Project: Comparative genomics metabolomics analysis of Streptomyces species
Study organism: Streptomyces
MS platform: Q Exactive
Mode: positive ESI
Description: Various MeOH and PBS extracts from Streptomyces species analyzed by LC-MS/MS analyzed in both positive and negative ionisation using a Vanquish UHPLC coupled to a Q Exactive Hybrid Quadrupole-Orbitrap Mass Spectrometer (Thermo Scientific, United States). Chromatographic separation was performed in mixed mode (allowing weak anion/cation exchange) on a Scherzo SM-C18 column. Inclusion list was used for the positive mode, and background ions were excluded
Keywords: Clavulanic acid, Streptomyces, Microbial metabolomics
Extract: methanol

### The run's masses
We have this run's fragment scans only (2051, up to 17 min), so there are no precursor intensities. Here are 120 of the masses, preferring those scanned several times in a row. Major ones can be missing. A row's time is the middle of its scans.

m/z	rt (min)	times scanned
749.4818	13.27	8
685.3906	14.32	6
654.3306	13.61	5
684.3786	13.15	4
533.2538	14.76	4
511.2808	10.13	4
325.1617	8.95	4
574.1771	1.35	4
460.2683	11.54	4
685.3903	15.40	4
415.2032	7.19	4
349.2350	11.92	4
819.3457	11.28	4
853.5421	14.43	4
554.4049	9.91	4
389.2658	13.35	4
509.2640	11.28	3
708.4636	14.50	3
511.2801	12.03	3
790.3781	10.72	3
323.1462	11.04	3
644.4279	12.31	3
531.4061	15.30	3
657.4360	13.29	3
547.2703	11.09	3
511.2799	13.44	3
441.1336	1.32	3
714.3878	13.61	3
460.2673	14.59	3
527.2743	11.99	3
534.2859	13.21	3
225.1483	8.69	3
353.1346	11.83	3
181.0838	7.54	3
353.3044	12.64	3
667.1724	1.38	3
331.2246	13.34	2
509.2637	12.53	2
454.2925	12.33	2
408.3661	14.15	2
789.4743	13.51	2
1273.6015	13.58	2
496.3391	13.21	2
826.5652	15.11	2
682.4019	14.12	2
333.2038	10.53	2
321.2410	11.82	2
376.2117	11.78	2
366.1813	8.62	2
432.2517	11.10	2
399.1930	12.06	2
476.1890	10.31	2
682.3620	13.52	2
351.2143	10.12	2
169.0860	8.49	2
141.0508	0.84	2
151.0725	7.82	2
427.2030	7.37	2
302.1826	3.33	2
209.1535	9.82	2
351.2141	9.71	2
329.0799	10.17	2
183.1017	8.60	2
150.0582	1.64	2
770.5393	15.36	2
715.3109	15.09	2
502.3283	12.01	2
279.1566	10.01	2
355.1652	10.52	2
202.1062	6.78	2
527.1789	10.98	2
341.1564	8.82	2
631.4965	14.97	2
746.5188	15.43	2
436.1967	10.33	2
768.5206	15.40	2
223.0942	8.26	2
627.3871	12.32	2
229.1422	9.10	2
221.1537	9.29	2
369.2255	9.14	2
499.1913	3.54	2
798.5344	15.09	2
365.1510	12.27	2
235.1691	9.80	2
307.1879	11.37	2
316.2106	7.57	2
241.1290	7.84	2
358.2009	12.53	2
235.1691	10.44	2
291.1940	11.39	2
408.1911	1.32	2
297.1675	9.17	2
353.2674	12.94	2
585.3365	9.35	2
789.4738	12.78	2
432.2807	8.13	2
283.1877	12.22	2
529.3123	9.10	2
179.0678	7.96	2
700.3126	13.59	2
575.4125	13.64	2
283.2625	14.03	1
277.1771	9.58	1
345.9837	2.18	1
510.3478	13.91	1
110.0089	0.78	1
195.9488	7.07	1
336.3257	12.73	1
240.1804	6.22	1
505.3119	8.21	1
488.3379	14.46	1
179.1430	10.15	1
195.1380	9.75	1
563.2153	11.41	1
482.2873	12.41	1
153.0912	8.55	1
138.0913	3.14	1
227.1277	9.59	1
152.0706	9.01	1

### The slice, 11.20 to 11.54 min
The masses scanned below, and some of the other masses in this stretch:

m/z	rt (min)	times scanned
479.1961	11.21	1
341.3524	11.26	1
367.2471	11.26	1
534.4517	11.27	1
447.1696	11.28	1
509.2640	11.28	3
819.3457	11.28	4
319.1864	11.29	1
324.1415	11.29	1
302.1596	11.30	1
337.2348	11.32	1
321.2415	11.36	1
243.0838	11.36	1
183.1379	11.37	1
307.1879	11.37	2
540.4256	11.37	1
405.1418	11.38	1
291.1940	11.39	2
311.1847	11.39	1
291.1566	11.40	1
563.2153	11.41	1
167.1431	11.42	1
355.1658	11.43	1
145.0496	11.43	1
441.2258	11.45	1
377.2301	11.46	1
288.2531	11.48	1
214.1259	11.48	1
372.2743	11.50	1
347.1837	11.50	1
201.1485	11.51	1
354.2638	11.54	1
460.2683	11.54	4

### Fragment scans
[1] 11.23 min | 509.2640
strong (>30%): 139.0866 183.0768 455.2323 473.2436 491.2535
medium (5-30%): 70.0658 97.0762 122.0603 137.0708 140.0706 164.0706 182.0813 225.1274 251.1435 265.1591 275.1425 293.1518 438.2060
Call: Ion C29H37N2O6+, likely [M+H]+ of C29H36N2O6; structure open. Estimated probability 0.97.
Peaks:
491.2535 C29H35N2O5+ loss of H2O
473.2436 C29H33N2O4+ loss of 2 H2O
455.2323 C26H33NO6+•
438.2060 C29H28NO3+
265.1591 C19H21O+
251.1435 C18H19O+
225.1274 C16H17O+
183.0768 C8H11N2O3+
182.0813 C9H12NO3+
164.0706 C9H10NO2+
140.0706 C7H10NO2+
139.0866 C7H11N2O+
137.0708 C7H9N2O+
122.0603 C7H8NO+
97.0762 C5H9N2+
70.0658 C4H8N+

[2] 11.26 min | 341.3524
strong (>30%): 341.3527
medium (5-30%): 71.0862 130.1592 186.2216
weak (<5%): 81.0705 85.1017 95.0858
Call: [M+H]+ of C21H44N2O; probably 1-dodecyl-3-octylurea, CCCCCCCCCCCCNC(=O)NCCCCCCCC or a near isomer. Estimated probability 0.72.
Peaks:
341.3527 precursor
186.2216 C12H28N+
130.1592 C8H20N+
85.1017 C6H13+
71.0862 C5H11+

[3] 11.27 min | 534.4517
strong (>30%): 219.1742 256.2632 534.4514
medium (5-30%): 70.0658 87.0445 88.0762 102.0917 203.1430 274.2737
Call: Ion formula probably C33H60NO4+. Estimated probability 0.52.
Peaks:
534.4514 precursor
274.2737 C16H36NO2+
256.2632 C16H34NO+
219.1742 C15H23O+
203.1430 C14H19O+
102.0917 C5H12NO+
88.0762 C4H10NO+
87.0445 C4H7O2+
70.0658 C4H8N+

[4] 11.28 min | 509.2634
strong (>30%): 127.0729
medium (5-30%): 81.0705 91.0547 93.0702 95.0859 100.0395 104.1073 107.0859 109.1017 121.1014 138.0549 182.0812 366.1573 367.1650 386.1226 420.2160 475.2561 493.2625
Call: Composition C29H37N2O6+; not identified further. This scan alone may not settle the call.

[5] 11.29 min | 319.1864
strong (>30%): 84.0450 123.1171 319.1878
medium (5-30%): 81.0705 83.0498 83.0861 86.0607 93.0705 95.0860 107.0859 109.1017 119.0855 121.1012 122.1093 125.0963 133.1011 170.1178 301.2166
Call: Ion C14H27N2O6+, likely [M+NH4]+ of C14H23NO6; structure open. Estimated probability 0.90. Class: Fatty Acyls. This ion alone may not settle the call.
Peaks:
319.1878 precursor
170.1178 C9H16NO2+
133.1011 C10H13+
125.0963 C8H13O+
123.1171 C9H15+
121.1012 C9H13+
119.0855 C9H11+
109.1017 C8H13+
107.0859 C8H11+
95.0860 C7H11+
93.0705 C7H9+
86.0607 C4H8NO+
84.0450 C4H6NO+
83.0861 C6H11+
83.0498 C5H7O+
81.0705 C6H9+

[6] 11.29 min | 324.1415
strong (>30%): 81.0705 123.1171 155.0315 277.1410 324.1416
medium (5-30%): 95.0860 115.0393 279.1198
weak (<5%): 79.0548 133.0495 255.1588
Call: Appears at about the same time as scan 5, and together they fit one molecule, C14H23NO6, as [M+NH4]+ there and [M+Na]+ here. The ion is then C14H23NNaO6+.
Peaks:
324.1416 precursor
155.0315 C5H8NaO4+
123.1171 C9H15+
115.0393 C5H7O3+
95.0860 C7H11+
81.0705 C6H9+

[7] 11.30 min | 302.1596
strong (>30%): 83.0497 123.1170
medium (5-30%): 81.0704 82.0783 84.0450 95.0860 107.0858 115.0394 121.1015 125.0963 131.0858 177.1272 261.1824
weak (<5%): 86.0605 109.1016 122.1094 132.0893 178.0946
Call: Elutes with scan 5, and together they fit one molecule, C14H23NO6, as [M+NH4]+ there and [M+H]+ here. The ion is then C14H24NO6+.
Peaks:
177.1272 C12H17O+
131.0858 C10H11+
125.0963 C8H13O+
123.1170 C9H15+
121.1015 C9H13+
115.0394 C5H7O3+
109.1016 C8H13+
107.0858 C8H11+
95.0860 C7H11+
86.0605 C4H8NO+
84.0450 C4H6NO+
83.0497 C5H7O+
81.0704 C6H9+

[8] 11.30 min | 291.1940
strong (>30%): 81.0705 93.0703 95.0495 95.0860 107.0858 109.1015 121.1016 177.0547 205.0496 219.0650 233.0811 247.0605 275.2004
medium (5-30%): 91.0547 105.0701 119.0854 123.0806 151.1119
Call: Composition C18H27O3+; not identified further. This scan alone may not settle the call. Estimated probability 0.94.
Peaks:
177.0547 C10H9O3+
151.1119 C10H15O+
123.0806 C8H11O+
121.1016 C9H13+
119.0854 C9H11+
109.1015 C8H13+
107.0858 C8H11+
105.0701 C8H9+
95.0860 C7H11+
95.0495 C6H7O+
93.0703 C7H9+
91.0547 C7H7+
81.0705 C6H9+

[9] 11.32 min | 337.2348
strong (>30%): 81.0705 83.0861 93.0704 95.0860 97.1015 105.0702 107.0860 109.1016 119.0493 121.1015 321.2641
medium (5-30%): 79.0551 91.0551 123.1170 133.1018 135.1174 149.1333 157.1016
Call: Ion formula probably C18H34NaO4+. The call may need more than this one scan. Estimated probability 0.56.
Peaks:
157.1016 C12H13+
149.1333 C11H17+
135.1174 C10H15+
133.1018 C10H13+
123.1170 C9H15+
121.1015 C9H13+
119.0493 C8H7O+
109.1016 C8H13+
107.0860 C8H11+
105.0702 C8H9+
97.1015 C7H13+
95.0860 C7H11+
93.0704 C7H9+
91.0551 C7H7+
83.0861 C6H11+
81.0705 C6H9+
79.0551 C6H7+

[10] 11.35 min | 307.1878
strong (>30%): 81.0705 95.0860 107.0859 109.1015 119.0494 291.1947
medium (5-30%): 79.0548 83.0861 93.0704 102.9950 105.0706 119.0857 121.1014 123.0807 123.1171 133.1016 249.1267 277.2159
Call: Ion C16H28NaO4+, likely [M+Na]+ of C16H28O4; structure open. Estimated probability 0.79.
Peaks:
133.1016 C10H13+
123.1171 C9H15+
123.0807 C8H11O+
121.1014 C9H13+
119.0857 C9H11+
119.0494 C8H7O+
109.1015 C8H13+
107.0859 C8H11+
105.0706 C8H9+
95.0860 C7H11+
93.0704 C7H9+
83.0861 C6H11+
81.0705 C6H9+
79.0548 C6H7+

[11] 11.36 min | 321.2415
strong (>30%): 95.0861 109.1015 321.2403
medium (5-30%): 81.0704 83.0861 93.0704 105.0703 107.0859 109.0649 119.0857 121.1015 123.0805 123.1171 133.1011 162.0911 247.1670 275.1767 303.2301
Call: Fragments with one fitting formula: 133.1011 C10H13+, 123.1171 C9H15+, 123.0805 C8H11O+, 121.1015 C9H13+, 119.0857 C9H11+, 109.1015 C8H13+, 109.0649 C7H9O+, 107.0859 C8H11+, 105.0703 C8H9+, 95.0861 C7H11+, 93.0704 C7H9+, 83.0861 C6H11+, 81.0704 C6H9+. No confident formula. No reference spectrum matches.

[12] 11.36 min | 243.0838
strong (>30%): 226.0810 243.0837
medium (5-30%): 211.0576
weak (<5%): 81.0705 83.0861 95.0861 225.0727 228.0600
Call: Ion C15H15OS+, likely [M+H]+ of C15H14OS; structure open. Estimated probability 0.88.
Possible structures for C15H14OS [M+H]+ (probability):
0.10 9,9-dimethylthioxanthene 10-oxide, CC1(C)c2ccccc2S(=O)c2ccccc21
0.07 2,7-dimethyl-9H-thioxanthene 10-oxide, Cc1ccc2c(c1)Cc1cc(C)ccc1S2=O
0.04 2-ethyl-8-methyldibenzothiophene 5-oxide, CCc1ccc2c(c1)-c1cc(C)ccc1S2=O
0.04 1,2-dimethyl-9H-thioxanthene 10-oxide, Cc1ccc2c(c1C)Cc1ccccc1S2=O
0.75 not listed
Peaks:
243.0837 precursor
226.0810 C15H14S+•
211.0576 C14H11S+ loss of CH4O

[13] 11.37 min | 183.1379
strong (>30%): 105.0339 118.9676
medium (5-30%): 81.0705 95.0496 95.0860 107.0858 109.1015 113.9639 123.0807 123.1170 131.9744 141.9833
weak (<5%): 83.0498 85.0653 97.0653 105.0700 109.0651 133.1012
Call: Ion C11H19O2+, likely [M+H]+ of C11H18O2; structure open. Much of the strong signal is not assigned to this ion.

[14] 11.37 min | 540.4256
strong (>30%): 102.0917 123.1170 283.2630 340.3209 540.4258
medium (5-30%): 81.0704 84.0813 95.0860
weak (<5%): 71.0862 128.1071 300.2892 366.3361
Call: Composition C31H58NO6+; not identified further. Estimated probability 0.99.
Peaks:
540.4258 precursor
340.3209 C21H42NO2+
283.2630 C18H35O2+
123.1170 C9H15+
102.0917 C5H12NO+
95.0860 C7H11+
84.0813 C5H10N+
81.0704 C6H9+

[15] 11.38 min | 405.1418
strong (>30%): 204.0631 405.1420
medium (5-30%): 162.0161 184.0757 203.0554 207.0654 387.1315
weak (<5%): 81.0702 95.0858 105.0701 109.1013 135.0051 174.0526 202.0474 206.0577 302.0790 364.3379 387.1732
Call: Mass differences fit H2O to 387.1315. Ranked ion formulas (unconfirmed): C21H22N2NaO5+, score 0.75. The first would be C21H22N2O5 as [M+Na]+. Assuming C21H22N2NaO5+: assigned ions: 387.1315 C21H20N2NaO4+, 207.0654 C11H11O4+, 206.0577 C12H9NNaO+, 204.0631 C9H11NNaO3+, 202.0474 C9H9NNaO3+, 184.0757 C12H10NO+, 174.0526 C8H9NNaO2+, 162.0161 C6H5NNaO3+, 135.0051 C5H4NaO3+. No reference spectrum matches.

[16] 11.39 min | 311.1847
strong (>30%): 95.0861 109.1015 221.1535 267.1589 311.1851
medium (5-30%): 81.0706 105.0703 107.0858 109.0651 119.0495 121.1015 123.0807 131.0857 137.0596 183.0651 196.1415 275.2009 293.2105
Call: Ion formula probably C17H27O5+. Estimated probability 0.86.
Possible structures for C17H26O5 [M+H]+ (probability):
0.25 Botrydial, CC(=O)OC1CC(C)C(C=O)C2(O)C1C(C)(C)CC2(C)C=O
0.75 not listed
Peaks:
311.1851 precursor
267.1589 C15H23O4+ loss of C2H4O
221.1535 C14H21O2+ loss of C3H6O3
183.0651 C9H11O4+
137.0596 C8H9O2+
131.0857 C10H11+
123.0807 C8H11O+
121.1015 C9H13+
119.0495 C8H7O+
109.1015 C8H13+
109.0651 C7H9O+
107.0858 C8H11+
105.0703 C8H9+
95.0861 C7H11+
81.0706 C6H9+

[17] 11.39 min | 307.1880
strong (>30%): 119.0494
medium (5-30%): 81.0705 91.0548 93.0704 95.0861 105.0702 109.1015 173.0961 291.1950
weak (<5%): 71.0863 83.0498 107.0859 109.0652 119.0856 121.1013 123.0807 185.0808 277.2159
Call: Ion C16H28NaO4+, likely [M+Na]+ of C16H28O4; structure open. Estimated probability 0.81.
Peaks:
119.0494 C8H7O+
109.1015 C8H13+
109.0652 C7H9O+
107.0859 C8H11+
105.0702 C8H9+
95.0861 C7H11+
93.0704 C7H9+
91.0548 C7H7+
81.0705 C6H9+

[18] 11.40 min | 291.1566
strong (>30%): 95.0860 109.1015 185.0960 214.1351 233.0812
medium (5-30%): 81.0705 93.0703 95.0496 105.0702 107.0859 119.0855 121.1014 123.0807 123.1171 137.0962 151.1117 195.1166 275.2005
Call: Ion C15H24NaO4+, likely [M+Na]+ of C15H24O4; structure open. This scan alone may not settle the call. Estimated probability 0.83.
Peaks:
214.1351 C15H18O+•
195.1166 C15H15+
185.0960 C13H13O+
151.1117 C10H15O+
137.0962 C9H13O+
123.1171 C9H15+
123.0807 C8H11O+
121.1014 C9H13+
119.0855 C9H11+
109.1015 C8H13+
107.0859 C8H11+
105.0702 C8H9+
95.0860 C7H11+
95.0496 C6H7O+
93.0703 C7H9+
81.0705 C6H9+

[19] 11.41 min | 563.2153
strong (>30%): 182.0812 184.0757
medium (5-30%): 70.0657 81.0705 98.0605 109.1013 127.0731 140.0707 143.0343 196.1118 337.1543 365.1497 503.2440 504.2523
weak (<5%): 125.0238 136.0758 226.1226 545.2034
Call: Fragments with one fitting formula: 143.0343 C6H7O4+, 140.0707 C7H10NO2+, 109.1013 C8H13+, 98.0605 C5H8NO+, 81.0705 C6H9+, 70.0657 C4H8N+. Ranked ion formulas (unconfirmed): C32H32N2NaO6+, score 0.17. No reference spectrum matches.

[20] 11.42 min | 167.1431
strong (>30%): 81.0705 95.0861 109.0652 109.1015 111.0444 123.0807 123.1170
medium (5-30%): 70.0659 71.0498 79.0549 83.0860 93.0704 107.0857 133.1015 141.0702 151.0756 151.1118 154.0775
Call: Fragments with one fitting formula: 151.1118 C10H15O+, 123.1170 C9H15+, 123.0807 C8H11O+, 109.1015 C8H13+, 109.0652 C7H9O+, 107.0857 C8H11+, 95.0861 C7H11+, 93.0704 C7H9+, 83.0860 C6H11+, 81.0705 C6H9+, 79.0549 C6H7+, 71.0498 C4H7O+. No confident formula. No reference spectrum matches.

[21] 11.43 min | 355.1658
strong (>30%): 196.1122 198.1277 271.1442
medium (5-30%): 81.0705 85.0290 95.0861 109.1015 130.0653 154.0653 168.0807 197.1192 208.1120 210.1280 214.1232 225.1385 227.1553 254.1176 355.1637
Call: Ion C20H23N2O4+, likely [M+H]+ of C20H22N2O4; structure open. Estimated probability 0.95.
Peaks:
355.1637 precursor
271.1442 C16H19N2O2+ loss of C4H4O2
254.1176 C16H16NO2+
227.1553 C15H19N2+
225.1385 C15H17N2+
214.1232 C14H16NO+
210.1280 C15H16N+
208.1120 C15H14N+
198.1277 C14H16N+
196.1122 C14H14N+
168.0807 C12H10N+
154.0653 C11H8N+
130.0653 C9H8N+
109.1015 C8H13+
95.0861 C7H11+
85.0290 C4H5O2+
81.0705 C6H9+

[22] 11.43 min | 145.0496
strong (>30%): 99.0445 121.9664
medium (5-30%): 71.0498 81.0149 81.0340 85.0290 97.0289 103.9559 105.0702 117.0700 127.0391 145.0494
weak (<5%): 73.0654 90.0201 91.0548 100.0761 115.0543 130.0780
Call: Composition C6H9O4+; not identified further.

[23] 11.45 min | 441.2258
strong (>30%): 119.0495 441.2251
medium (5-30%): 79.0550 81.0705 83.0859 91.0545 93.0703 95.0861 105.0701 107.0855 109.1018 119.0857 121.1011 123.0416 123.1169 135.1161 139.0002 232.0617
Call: Fragments with one fitting formula: 123.1169 C9H15+, 121.1011 C9H13+, 119.0857 C9H11+, 109.1018 C8H13+, 107.0855 C8H11+, 105.0701 C8H9+, 95.0861 C7H11+, 93.0703 C7H9+, 91.0545 C7H7+, 83.0859 C6H11+, 81.0705 C6H9+, 79.0550 C6H7+. No confident formula. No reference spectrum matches.

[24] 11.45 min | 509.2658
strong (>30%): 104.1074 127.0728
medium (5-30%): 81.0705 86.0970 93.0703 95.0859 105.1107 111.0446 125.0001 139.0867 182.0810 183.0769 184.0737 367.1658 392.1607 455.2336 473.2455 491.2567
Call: Mass differences fit 2 H2O to 473.2455. Fragments with one fitting formula: 139.0867 C7H11N2O+, 111.0446 C6H7O2+, 104.1074 C5H14NO+, 95.0859 C7H11+, 93.0703 C7H9+, 86.0970 C5H12N+, 81.0705 C6H9+. No confident formula. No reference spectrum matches.

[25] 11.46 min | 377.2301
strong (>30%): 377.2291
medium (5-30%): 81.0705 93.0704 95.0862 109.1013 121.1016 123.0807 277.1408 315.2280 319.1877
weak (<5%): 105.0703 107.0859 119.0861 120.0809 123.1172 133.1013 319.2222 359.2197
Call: Mass differences fit H2O to 359.2197. Fragments with one fitting formula: 133.1013 C10H13+, 123.1172 C9H15+, 123.0807 C8H11O+, 121.1016 C9H13+, 120.0809 C8H10N+, 119.0861 C9H11+, 109.1013 C8H13+, 107.0859 C8H11+, 105.0703 C8H9+, 95.0862 C7H11+, 93.0704 C7H9+, 81.0705 C6H9+. Ranked ion formulas (unconfirmed): C20H34NaO5+, score 0.10. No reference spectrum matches.

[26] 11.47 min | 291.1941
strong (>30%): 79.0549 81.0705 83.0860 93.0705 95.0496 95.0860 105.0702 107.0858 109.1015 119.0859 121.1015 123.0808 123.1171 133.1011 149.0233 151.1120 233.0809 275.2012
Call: Ion formula probably C18H27O3+. This scan alone may not settle the call. Estimated probability 0.90.
Peaks:
151.1120 C10H15O+
149.0233 C8H5O3+
133.1011 C10H13+
123.1171 C9H15+
123.0808 C8H11O+
121.1015 C9H13+
119.0859 C9H11+
109.1015 C8H13+
107.0858 C8H11+
105.0702 C8H9+
95.0860 C7H11+
95.0496 C6H7O+
93.0705 C7H9+
83.0860 C6H11+
81.0705 C6H9+
79.0549 C6H7+

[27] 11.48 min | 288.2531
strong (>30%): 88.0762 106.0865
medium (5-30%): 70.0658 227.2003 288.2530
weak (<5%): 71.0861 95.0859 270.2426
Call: [M+H]+, C16H33NO3, C(CCCCC)CCCCCC(=O)N(CCO)CCO, Lauryl diethanolamide [level 2] Branching and double-bond position are not determined by this spectrum.
Peaks:
288.2530 precursor
270.2426 C16H32NO2+ loss of H2O
227.2003 C14H27O2+ loss of C2H7NO
106.0865 C4H12NO2+
95.0859 C7H11+
88.0762 C4H10NO+
71.0861 C5H11+
70.0658 C4H8N+

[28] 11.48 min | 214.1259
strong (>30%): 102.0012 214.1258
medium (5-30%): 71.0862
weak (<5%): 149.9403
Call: Best structure, with high confidence: Octhilinone, CCCCCCCCn1sccc1=O (C11H19NOS, [M+H]+). Estimated probability 0.92.
Possible structures for C11H19NOS [M+H]+ (probability):
0.92 Octhilinone, CCCCCCCCn1sccc1=O
0.03 2-octoxy-1,3-thiazole, CCCCCCCCOc1nccs1
0.05 not listed
Peaks:
214.1258 precursor
102.0012 C3H4NOS+
71.0862 C5H11+ (*CCCCC)

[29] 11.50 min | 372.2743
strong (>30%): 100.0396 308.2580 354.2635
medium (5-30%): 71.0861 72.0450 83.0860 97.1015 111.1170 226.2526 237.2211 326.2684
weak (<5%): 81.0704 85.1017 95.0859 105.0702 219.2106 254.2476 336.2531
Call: Ion C20H38NO5+, likely [M+H]+ of C20H37NO5; structure open. Estimated probability 0.99.
Possible structures for C20H37NO5 [M+H]+ (probability):
0.18 CCCCCCCCCCCCCCC(NC(=O)CCC(=O)O)C(=O)O (in silico)
0.82 not listed
Peaks:
354.2635 C20H36NO4+ loss of H2O
336.2531 C20H34NO3+ loss of 2 H2O
308.2580 C19H34NO2+ loss of CH2O2 + H2O
254.2476 C16H32NO+
237.2211 C16H29O+
226.2526 C15H32N+
219.2106 C16H27+
111.1170 C8H15+
100.0396 C4H6NO2+
97.1015 C7H13+
95.0859 C7H11+
83.0860 C6H11+
81.0704 C6H9+
72.0450 C3H6NO+
71.0861 C5H11+

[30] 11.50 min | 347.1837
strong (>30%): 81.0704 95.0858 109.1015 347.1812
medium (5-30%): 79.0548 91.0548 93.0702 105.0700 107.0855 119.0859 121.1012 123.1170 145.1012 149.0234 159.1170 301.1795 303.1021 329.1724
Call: Mass differences fit CH2O2 to 301.1795. Fragments with one fitting formula: 159.1170 C12H15+, 145.1012 C11H13+, 123.1170 C9H15+, 121.1012 C9H13+, 119.0859 C9H11+, 109.1015 C8H13+, 107.0855 C8H11+, 105.0700 C8H9+, 95.0858 C7H11+, 93.0702 C7H9+, 91.0548 C7H7+, 81.0704 C6H9+, 79.0548 C6H7+. No confident formula. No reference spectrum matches.

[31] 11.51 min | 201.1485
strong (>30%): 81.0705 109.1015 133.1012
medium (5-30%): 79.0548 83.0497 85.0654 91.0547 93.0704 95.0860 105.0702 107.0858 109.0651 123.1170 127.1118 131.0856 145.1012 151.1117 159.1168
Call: Ion C11H21O3+, likely [M+H]+ of C11H20O3; structure open. Estimated probability 0.81.
Peaks:
151.1117 C10H15O+
133.1012 C10H13+
131.0856 C10H11+
127.1118 C8H15O+ loss of C3H6O2
123.1170 C9H15+ loss of C2H6O3
109.1015 C8H13+ loss of C3H8O3
109.0651 C7H9O+
107.0858 C8H11+
105.0702 C8H9+
95.0860 C7H11+
93.0704 C7H9+
91.0547 C7H7+
85.0654 C5H9O+
83.0497 C5H7O+
81.0705 C6H9+
79.0548 C6H7+

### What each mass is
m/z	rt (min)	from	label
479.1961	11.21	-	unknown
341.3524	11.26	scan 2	likely 1-dodecyl-3-octylurea or an isomer, C21H44N2O [M+H]+, usually a lab contaminant
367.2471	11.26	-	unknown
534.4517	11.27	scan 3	tentatively C33H60NO4+
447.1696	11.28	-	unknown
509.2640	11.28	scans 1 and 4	probably C29H36N2O6 [M+H]+
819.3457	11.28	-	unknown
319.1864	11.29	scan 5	probably C14H23NO6 [M+NH4]+
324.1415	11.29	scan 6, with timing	probably [M+Na]+ of the molecule that gives 319.1864 (C14H23NO6)
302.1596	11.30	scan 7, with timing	probably [M+H]+ of the molecule that gives 319.1864 (C14H23NO6)
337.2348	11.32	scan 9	tentatively C18H34NaO4+
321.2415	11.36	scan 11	unknown
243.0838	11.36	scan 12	probably C15H14OS [M+H]+
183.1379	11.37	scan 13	probably C11H18O2 [M+H]+ (the spectrum may be mixed)
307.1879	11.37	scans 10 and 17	probably C16H28O4 [M+Na]+
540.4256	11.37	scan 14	C31H58NO6+
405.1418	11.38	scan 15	unknown
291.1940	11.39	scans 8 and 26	probably C18H27O3+
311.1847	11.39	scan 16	tentatively C17H27O5+
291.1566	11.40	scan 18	probably C15H24O4 [M+Na]+
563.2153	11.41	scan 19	unknown
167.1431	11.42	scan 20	unknown
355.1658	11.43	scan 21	probably C20H22N2O4 [M+H]+
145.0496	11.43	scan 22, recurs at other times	probably C6H9O4+ (perhaps background, or a peak's tail)
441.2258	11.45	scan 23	unknown
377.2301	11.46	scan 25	unknown
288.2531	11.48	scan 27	putatively Lauryl diethanolamide or an isomer, C16H33NO3 [M+H]+, usually a lab contaminant
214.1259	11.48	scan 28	Octhilinone, C11H19NOS [M+H]+, usually a lab contaminant
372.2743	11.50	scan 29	probably C20H37NO5 [M+H]+
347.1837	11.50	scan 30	unknown
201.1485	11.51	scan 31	probably C11H20O3 [M+H]+
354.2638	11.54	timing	probably [M+H-H2O]+ of the molecule that gives 372.2743 (C20H37NO5)
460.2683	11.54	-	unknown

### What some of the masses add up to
- At 11.29 min, 3 masses probably come from one molecule, C14H23NO6: 319.1864 [M+NH4]+, 302.1596 [M+H]+ and 324.1415 [M+Na]+.
- At 11.50 min, 2 masses probably come from one molecule, C20H37NO5: 372.2743 [M+H]+ and 354.2638 [M+H-H2O]+.